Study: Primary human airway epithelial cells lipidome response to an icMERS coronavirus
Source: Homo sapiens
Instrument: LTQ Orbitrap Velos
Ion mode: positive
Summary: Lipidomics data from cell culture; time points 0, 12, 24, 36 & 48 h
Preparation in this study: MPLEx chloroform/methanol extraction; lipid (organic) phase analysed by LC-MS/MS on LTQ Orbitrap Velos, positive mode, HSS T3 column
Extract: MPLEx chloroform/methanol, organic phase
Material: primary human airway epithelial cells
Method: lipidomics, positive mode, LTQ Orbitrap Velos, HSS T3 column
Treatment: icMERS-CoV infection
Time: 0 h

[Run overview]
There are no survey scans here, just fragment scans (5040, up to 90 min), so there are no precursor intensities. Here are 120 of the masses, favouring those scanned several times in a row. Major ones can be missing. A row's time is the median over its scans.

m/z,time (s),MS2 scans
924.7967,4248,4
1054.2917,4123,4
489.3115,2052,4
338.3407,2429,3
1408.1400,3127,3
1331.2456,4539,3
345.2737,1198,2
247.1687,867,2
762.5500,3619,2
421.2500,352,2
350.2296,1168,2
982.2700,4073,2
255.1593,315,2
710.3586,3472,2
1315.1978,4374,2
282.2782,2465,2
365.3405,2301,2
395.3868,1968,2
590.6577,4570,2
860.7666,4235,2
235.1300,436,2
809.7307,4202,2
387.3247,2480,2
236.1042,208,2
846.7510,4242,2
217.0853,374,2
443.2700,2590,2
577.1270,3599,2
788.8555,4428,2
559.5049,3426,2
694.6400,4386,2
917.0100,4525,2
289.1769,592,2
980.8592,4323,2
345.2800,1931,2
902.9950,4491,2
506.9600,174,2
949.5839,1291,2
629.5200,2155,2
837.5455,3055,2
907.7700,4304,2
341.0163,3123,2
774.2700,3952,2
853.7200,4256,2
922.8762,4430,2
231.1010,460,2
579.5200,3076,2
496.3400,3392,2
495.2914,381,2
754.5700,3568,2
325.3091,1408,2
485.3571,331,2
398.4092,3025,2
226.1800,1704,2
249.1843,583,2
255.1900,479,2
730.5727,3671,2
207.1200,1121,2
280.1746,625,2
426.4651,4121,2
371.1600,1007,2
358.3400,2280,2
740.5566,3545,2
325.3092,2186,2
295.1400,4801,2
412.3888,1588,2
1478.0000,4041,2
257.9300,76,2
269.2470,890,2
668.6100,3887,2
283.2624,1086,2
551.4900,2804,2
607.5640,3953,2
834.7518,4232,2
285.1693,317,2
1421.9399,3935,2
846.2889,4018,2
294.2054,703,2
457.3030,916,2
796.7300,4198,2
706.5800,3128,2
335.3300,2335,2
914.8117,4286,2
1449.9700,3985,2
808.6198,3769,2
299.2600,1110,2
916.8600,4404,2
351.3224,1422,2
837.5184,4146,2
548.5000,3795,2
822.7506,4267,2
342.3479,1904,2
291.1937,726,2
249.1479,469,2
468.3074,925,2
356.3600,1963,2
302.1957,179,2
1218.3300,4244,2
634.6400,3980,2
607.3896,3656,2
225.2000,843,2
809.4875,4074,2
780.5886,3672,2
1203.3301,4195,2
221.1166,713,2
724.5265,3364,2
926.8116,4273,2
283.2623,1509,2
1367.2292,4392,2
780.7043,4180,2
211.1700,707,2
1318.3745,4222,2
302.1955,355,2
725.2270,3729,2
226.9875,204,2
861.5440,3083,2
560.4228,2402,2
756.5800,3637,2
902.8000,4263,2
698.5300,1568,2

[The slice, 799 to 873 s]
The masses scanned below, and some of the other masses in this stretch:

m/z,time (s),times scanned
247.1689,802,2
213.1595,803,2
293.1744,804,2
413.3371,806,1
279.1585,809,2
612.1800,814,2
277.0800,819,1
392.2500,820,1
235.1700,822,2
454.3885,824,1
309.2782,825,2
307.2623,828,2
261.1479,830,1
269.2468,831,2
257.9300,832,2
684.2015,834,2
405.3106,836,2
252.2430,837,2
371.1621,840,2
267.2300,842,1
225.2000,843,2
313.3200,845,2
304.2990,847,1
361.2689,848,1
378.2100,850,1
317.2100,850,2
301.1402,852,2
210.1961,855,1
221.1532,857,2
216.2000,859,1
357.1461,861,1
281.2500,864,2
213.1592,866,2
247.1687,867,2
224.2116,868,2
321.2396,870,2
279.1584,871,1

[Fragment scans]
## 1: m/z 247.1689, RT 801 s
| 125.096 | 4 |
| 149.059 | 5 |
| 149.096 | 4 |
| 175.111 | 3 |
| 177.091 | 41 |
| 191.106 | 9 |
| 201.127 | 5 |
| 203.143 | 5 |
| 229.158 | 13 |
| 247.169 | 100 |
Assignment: Fragment formulas: 229.158 C16H21O+, 203.143 C14H19O+, 201.127 C14H17O+, 191.106 C12H15O2+, 177.091 C11H13O2+, 149.059 C9H9O2+. Ion formula C16H23O2+; adduct and structure open. (p = 1.00)

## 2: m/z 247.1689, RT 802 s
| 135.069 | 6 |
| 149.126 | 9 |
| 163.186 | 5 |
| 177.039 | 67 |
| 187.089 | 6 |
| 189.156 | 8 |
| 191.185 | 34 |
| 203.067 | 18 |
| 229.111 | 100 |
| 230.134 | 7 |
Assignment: Ion formula C16H23O2+; adduct and structure open. A better scan would help confirm this. Some main peaks are unassigned, so the spectrum may be mixed.

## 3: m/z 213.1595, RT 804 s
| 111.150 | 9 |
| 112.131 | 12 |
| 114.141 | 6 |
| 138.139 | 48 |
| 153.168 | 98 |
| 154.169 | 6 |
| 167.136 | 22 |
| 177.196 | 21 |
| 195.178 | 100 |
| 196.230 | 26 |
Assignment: Ion formula C11H21N2O2+; adduct and structure open. A better scan would help confirm this. Some main peaks are unassigned, so the spectrum may be mixed.

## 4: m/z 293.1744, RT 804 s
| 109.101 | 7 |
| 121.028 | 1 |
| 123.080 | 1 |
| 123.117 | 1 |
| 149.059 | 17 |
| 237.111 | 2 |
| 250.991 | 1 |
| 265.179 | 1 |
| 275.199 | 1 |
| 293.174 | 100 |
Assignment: Ion formula C17H25O4+; adduct and structure open. (p = 1.00)

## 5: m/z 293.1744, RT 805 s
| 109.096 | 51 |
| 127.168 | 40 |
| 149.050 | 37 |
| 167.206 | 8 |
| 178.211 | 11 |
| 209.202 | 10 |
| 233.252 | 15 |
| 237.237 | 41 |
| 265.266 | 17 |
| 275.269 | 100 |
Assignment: Ion formula C17H25O4+; adduct and structure open. A better scan would help confirm this. Some main peaks are unassigned, so the spectrum may be mixed.

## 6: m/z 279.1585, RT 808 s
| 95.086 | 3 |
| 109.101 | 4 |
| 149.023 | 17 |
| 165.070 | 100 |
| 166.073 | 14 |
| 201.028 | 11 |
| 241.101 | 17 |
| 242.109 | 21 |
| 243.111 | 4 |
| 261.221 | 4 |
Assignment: Fragment formulas: 165.070 C13H9+, 149.023 C8H5O3+. Tentative composition C16H23O4+. (p = 0.58)

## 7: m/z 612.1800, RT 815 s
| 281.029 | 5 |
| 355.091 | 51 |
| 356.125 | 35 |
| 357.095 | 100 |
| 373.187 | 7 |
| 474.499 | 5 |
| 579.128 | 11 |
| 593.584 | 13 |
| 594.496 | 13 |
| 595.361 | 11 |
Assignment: Ranked ion formulas (unconfirmed): C29H30N3O12+ 0.10.

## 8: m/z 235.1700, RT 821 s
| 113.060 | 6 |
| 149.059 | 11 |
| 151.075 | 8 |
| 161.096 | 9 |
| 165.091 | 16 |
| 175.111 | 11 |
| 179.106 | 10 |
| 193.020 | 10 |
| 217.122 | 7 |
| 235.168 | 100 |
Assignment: Fragments with one fitting formula: 113.060 C6H9O2+.

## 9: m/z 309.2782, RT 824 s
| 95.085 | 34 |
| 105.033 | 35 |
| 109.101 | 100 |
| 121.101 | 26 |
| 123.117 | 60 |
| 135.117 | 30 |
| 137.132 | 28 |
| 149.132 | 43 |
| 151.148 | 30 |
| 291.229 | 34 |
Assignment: Fragment formulas: 151.148 C11H19+, 149.132 C11H17+, 135.117 C10H15+, 123.117 C9H15+, 109.101 C8H13+, 95.085 C7H11+. C20H37O2+; most likely C20H36O2 as [M+H]+. No structure assigned. (p = 0.87)

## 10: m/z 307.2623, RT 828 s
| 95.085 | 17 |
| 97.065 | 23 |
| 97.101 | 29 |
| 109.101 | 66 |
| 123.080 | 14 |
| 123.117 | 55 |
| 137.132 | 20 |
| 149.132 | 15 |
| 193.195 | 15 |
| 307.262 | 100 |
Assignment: Peaks explained: 123.117 C9H15+, 109.101 C8H13+, 97.101 C7H13+, 97.065 C6H9O+. C20H35O2+; most likely C20H34O2 as [M+H]+. No structure assigned. (p = 0.87)

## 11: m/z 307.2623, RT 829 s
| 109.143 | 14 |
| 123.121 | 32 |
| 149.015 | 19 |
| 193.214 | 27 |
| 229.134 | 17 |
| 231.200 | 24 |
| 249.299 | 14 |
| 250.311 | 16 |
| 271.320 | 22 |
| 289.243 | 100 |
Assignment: Ion formula C20H35O2+; adduct and structure open. A better scan would help confirm this. Some main peaks are unassigned, so the spectrum may be mixed.

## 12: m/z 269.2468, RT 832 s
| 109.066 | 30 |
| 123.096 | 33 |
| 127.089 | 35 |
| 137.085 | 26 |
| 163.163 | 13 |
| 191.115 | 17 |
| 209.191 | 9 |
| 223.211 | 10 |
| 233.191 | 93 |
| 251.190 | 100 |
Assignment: Ion formula C17H33O2+; adduct and structure open. A better scan would help confirm this. Some main peaks are unassigned, so the spectrum may be mixed.

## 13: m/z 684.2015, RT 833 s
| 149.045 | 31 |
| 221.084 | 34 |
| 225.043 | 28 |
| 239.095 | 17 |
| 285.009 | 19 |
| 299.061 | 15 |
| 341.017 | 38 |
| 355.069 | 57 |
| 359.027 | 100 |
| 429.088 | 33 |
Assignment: Reads as siloxane background ion. (p = 0.95)

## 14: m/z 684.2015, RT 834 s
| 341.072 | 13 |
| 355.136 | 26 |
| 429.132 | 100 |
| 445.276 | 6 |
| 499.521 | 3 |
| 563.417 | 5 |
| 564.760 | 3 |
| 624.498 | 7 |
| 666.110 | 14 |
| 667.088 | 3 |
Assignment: Reads as siloxane background ion. A better scan would help confirm this. (p = 0.93)

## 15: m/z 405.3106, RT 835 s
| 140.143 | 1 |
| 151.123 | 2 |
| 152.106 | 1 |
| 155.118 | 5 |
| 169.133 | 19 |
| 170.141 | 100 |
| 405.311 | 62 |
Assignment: Fragments with one fitting formula: 169.133 C9H17N2O+. Ranked ion formulas (unconfirmed): C24H41N2O3+ 0.56. The first would be C24H40N2O3 as [M+H]+.

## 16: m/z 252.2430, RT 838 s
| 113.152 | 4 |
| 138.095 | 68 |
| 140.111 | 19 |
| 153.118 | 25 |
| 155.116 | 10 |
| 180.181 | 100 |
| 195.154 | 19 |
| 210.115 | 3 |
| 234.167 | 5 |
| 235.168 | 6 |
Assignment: Ion formula C15H30N3+; adduct and structure open. A better scan would help confirm this. Some main peaks are unassigned, so the spectrum may be mixed.

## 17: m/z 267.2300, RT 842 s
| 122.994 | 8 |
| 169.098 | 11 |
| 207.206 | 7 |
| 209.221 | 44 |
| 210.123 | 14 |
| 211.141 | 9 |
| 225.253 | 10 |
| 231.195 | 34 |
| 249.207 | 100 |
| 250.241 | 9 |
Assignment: Tentative composition C17H31O2+. A better scan would help confirm this. Some main peaks are unassigned, so the spectrum may be mixed.

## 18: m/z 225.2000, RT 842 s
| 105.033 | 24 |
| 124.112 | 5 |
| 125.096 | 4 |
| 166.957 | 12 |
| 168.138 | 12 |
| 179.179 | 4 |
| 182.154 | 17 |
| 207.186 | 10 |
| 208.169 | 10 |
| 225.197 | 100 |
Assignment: Not annotated.

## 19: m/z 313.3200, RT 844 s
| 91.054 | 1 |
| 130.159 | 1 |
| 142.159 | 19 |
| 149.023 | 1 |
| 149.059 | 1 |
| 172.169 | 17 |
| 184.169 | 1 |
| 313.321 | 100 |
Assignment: Peaks explained: 172.169 C10H22NO+, 142.159 C9H20N+, 91.054 C7H7+. C19H41N2O+; most likely C19H40N2O as [M+H]+. No structure assigned. (p = 1.00). Likely class: Carboxylic acids and derivatives.
Chance of each structure for C19H40N2O [M+H]+:
- CCCCCCCCNCCC(=O)NCCCCCCCC (in silico) (10%)
- other (90%)

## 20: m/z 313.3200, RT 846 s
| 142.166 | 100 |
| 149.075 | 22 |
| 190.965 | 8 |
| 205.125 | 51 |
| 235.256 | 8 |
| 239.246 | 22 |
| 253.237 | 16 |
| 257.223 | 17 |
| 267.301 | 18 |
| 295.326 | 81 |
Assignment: Ion formula C19H41N2O+; adduct and structure open. A better scan would help confirm this. Some main peaks are unassigned, so the spectrum may be mixed.

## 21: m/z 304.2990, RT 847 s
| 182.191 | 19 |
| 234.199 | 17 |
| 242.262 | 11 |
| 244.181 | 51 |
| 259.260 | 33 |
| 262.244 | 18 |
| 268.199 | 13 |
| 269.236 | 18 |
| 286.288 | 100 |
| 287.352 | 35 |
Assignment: Tentative composition C21H38N+. A better scan would help confirm this.

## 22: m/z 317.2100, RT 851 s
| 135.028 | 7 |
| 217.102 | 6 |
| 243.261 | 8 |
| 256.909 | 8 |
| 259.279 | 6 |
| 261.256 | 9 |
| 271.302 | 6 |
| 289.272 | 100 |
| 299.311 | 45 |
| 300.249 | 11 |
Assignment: Ion formula C20H29O3+; adduct and structure open. A better scan would help confirm this. Some main peaks are unassigned, so the spectrum may be mixed.

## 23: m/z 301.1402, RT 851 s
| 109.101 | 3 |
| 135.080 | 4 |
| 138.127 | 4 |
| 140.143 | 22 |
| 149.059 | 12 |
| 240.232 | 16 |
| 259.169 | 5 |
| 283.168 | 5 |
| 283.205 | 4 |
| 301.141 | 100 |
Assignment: Tentative composition C16H22NaO4+. This spectrum alone may not be enough to confirm it.

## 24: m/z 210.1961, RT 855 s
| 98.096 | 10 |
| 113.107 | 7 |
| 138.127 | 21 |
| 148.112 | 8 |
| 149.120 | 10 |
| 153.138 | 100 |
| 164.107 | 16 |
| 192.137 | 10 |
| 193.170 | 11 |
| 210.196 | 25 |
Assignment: Mass differences fit NH3 to 193.170. Assigned product ions: 193.170 C12H21N2+, 153.138 C9H17N2+, 138.127 C9H16N+, 98.096 C6H12N+. C12H24N3+; most likely C12H23N3 as [M+H]+. No structure assigned. (p = 0.84)

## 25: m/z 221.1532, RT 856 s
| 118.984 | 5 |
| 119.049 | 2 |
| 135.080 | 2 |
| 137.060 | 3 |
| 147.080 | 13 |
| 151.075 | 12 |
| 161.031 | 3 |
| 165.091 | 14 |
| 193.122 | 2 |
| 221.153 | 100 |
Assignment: Assigned product ions: 165.091 C10H13O2+, 151.075 C9H11O2+, 147.080 C10H11O+. C14H21O2+; most likely C14H20O2 as [M+H]+. No structure assigned. (p = 0.94) Likely class: Organooxygen compounds.

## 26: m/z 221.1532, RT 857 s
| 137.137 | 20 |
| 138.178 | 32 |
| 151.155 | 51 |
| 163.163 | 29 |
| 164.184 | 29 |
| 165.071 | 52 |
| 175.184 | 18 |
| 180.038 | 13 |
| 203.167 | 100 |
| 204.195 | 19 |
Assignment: Ion formula C14H21O2+; adduct and structure open. A better scan would help confirm this. Some main peaks are unassigned, so the spectrum may be mixed.

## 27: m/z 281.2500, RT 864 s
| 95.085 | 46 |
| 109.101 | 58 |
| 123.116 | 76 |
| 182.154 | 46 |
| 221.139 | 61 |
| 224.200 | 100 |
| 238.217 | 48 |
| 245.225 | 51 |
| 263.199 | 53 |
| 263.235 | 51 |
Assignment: No confident match or formula.

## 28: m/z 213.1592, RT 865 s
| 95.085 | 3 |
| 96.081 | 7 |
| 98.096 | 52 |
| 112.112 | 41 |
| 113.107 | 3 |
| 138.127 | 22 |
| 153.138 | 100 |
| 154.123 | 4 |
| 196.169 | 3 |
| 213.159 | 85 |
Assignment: Assigned product ions: 153.138 C9H17N2+, 138.127 C9H16N+, 112.112 C7H14N+, 98.096 C6H12N+. C11H21N2O2+; most likely C11H20N2O2 as [M+H]+. No structure assigned. (p = 0.90)

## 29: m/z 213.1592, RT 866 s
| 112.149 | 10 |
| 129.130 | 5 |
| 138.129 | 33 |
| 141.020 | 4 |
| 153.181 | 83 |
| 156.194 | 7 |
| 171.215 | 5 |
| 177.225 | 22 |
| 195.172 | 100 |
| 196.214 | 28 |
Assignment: Mass differences fit C2H5NO2 to 138.129. Ion formula C11H21N2O2+; adduct and structure open. A better scan would help confirm this. Some main peaks are unassigned, so the spectrum may be mixed.

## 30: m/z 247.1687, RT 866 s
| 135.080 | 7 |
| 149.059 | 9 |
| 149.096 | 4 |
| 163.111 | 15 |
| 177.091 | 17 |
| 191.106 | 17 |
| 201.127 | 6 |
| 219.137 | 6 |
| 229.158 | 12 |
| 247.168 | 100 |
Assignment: Peaks explained: 191.106 C12H15O2+, 177.091 C11H13O2+. Ion formula C16H23O2+; adduct and structure open. (p = 1.00)

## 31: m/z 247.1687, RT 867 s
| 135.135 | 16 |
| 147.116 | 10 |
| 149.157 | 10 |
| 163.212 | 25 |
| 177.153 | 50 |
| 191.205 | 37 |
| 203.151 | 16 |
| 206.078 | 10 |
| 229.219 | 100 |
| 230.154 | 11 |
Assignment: Ion formula C16H23O2+; adduct and structure open. A better scan would help confirm this. Some main peaks are unassigned, so the spectrum may be mixed.

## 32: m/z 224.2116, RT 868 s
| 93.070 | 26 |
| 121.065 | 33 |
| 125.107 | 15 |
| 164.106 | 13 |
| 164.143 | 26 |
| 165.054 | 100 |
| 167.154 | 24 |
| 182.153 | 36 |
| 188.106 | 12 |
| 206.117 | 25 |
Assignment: Tentative composition C13H26N3+. This spectrum alone may not be enough to confirm it.

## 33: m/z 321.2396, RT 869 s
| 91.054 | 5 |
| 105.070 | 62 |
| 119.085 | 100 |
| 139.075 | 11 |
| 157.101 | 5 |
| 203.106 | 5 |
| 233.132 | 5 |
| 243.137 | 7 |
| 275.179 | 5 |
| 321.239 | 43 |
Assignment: Assigned product ions: 139.075 C8H11O2+, 119.085 C9H11+, 105.070 C8H9+, 91.054 C7H7+. Tentative composition C18H34NaO3+. (p = 0.51)

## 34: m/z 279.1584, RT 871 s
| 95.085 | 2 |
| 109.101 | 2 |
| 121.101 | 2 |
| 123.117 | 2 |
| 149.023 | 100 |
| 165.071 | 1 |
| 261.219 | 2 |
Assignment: C16H23O4+; most likely C16H22O4 as [M+H]+. No structure assigned. (p = 0.99) Likely class: Benzene and substituted derivatives.

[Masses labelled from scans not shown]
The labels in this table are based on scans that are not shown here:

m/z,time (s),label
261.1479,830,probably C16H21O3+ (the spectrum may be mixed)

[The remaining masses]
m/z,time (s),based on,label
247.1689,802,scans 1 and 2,C16H23O2+
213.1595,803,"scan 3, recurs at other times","probably C11H21N2O2+ (the spectrum may be mixed) (perhaps background, or a peak's tail)"
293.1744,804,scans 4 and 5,C17H25O4+
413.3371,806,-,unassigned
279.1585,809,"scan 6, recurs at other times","tentatively C16H23O4+ (perhaps background, or a peak's tail)"
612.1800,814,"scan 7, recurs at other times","unassigned (perhaps background, or a peak's tail)"
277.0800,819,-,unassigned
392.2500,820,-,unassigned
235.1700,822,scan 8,unassigned
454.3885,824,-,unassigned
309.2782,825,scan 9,probably C20H36O2 [M+H]+
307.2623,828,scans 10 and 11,probably C20H34O2 [M+H]+
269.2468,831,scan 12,probably C17H33O2+ (the spectrum may be mixed)
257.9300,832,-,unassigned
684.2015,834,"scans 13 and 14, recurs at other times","probably a siloxane background ion (perhaps background, or a peak's tail)"
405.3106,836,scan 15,unassigned
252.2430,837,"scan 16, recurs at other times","probably C15H30N3+ (the spectrum may be mixed) (perhaps background, or a peak's tail)"
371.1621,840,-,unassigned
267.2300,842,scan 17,tentatively C17H31O2+ (the spectrum may be mixed)
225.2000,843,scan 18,unassigned
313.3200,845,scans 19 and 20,probably C19H40N2O [M+H]+
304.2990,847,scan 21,tentatively C21H38N+
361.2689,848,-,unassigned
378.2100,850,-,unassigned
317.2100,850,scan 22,probably C20H29O3+ (the spectrum may be mixed)
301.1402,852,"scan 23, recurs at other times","tentatively C16H22NaO4+ (perhaps background, or a peak's tail)"
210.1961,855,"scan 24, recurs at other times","probably C12H23N3 [M+H]+ (perhaps background, or a peak's tail)"
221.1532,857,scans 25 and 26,probably C14H20O2 [M+H]+
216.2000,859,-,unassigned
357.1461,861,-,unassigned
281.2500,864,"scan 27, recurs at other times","unassigned (perhaps background, or a peak's tail)"
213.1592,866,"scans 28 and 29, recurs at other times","probably C11H20N2O2 [M+H]+ (perhaps background, or a peak's tail)"
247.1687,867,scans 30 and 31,C16H23O2+
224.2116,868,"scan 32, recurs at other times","tentatively C13H26N3+ (perhaps background, or a peak's tail)"
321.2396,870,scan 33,tentatively C18H34NaO3+
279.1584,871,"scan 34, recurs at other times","probably C16H22O4 [M+H]+ (perhaps background, or a peak's tail)"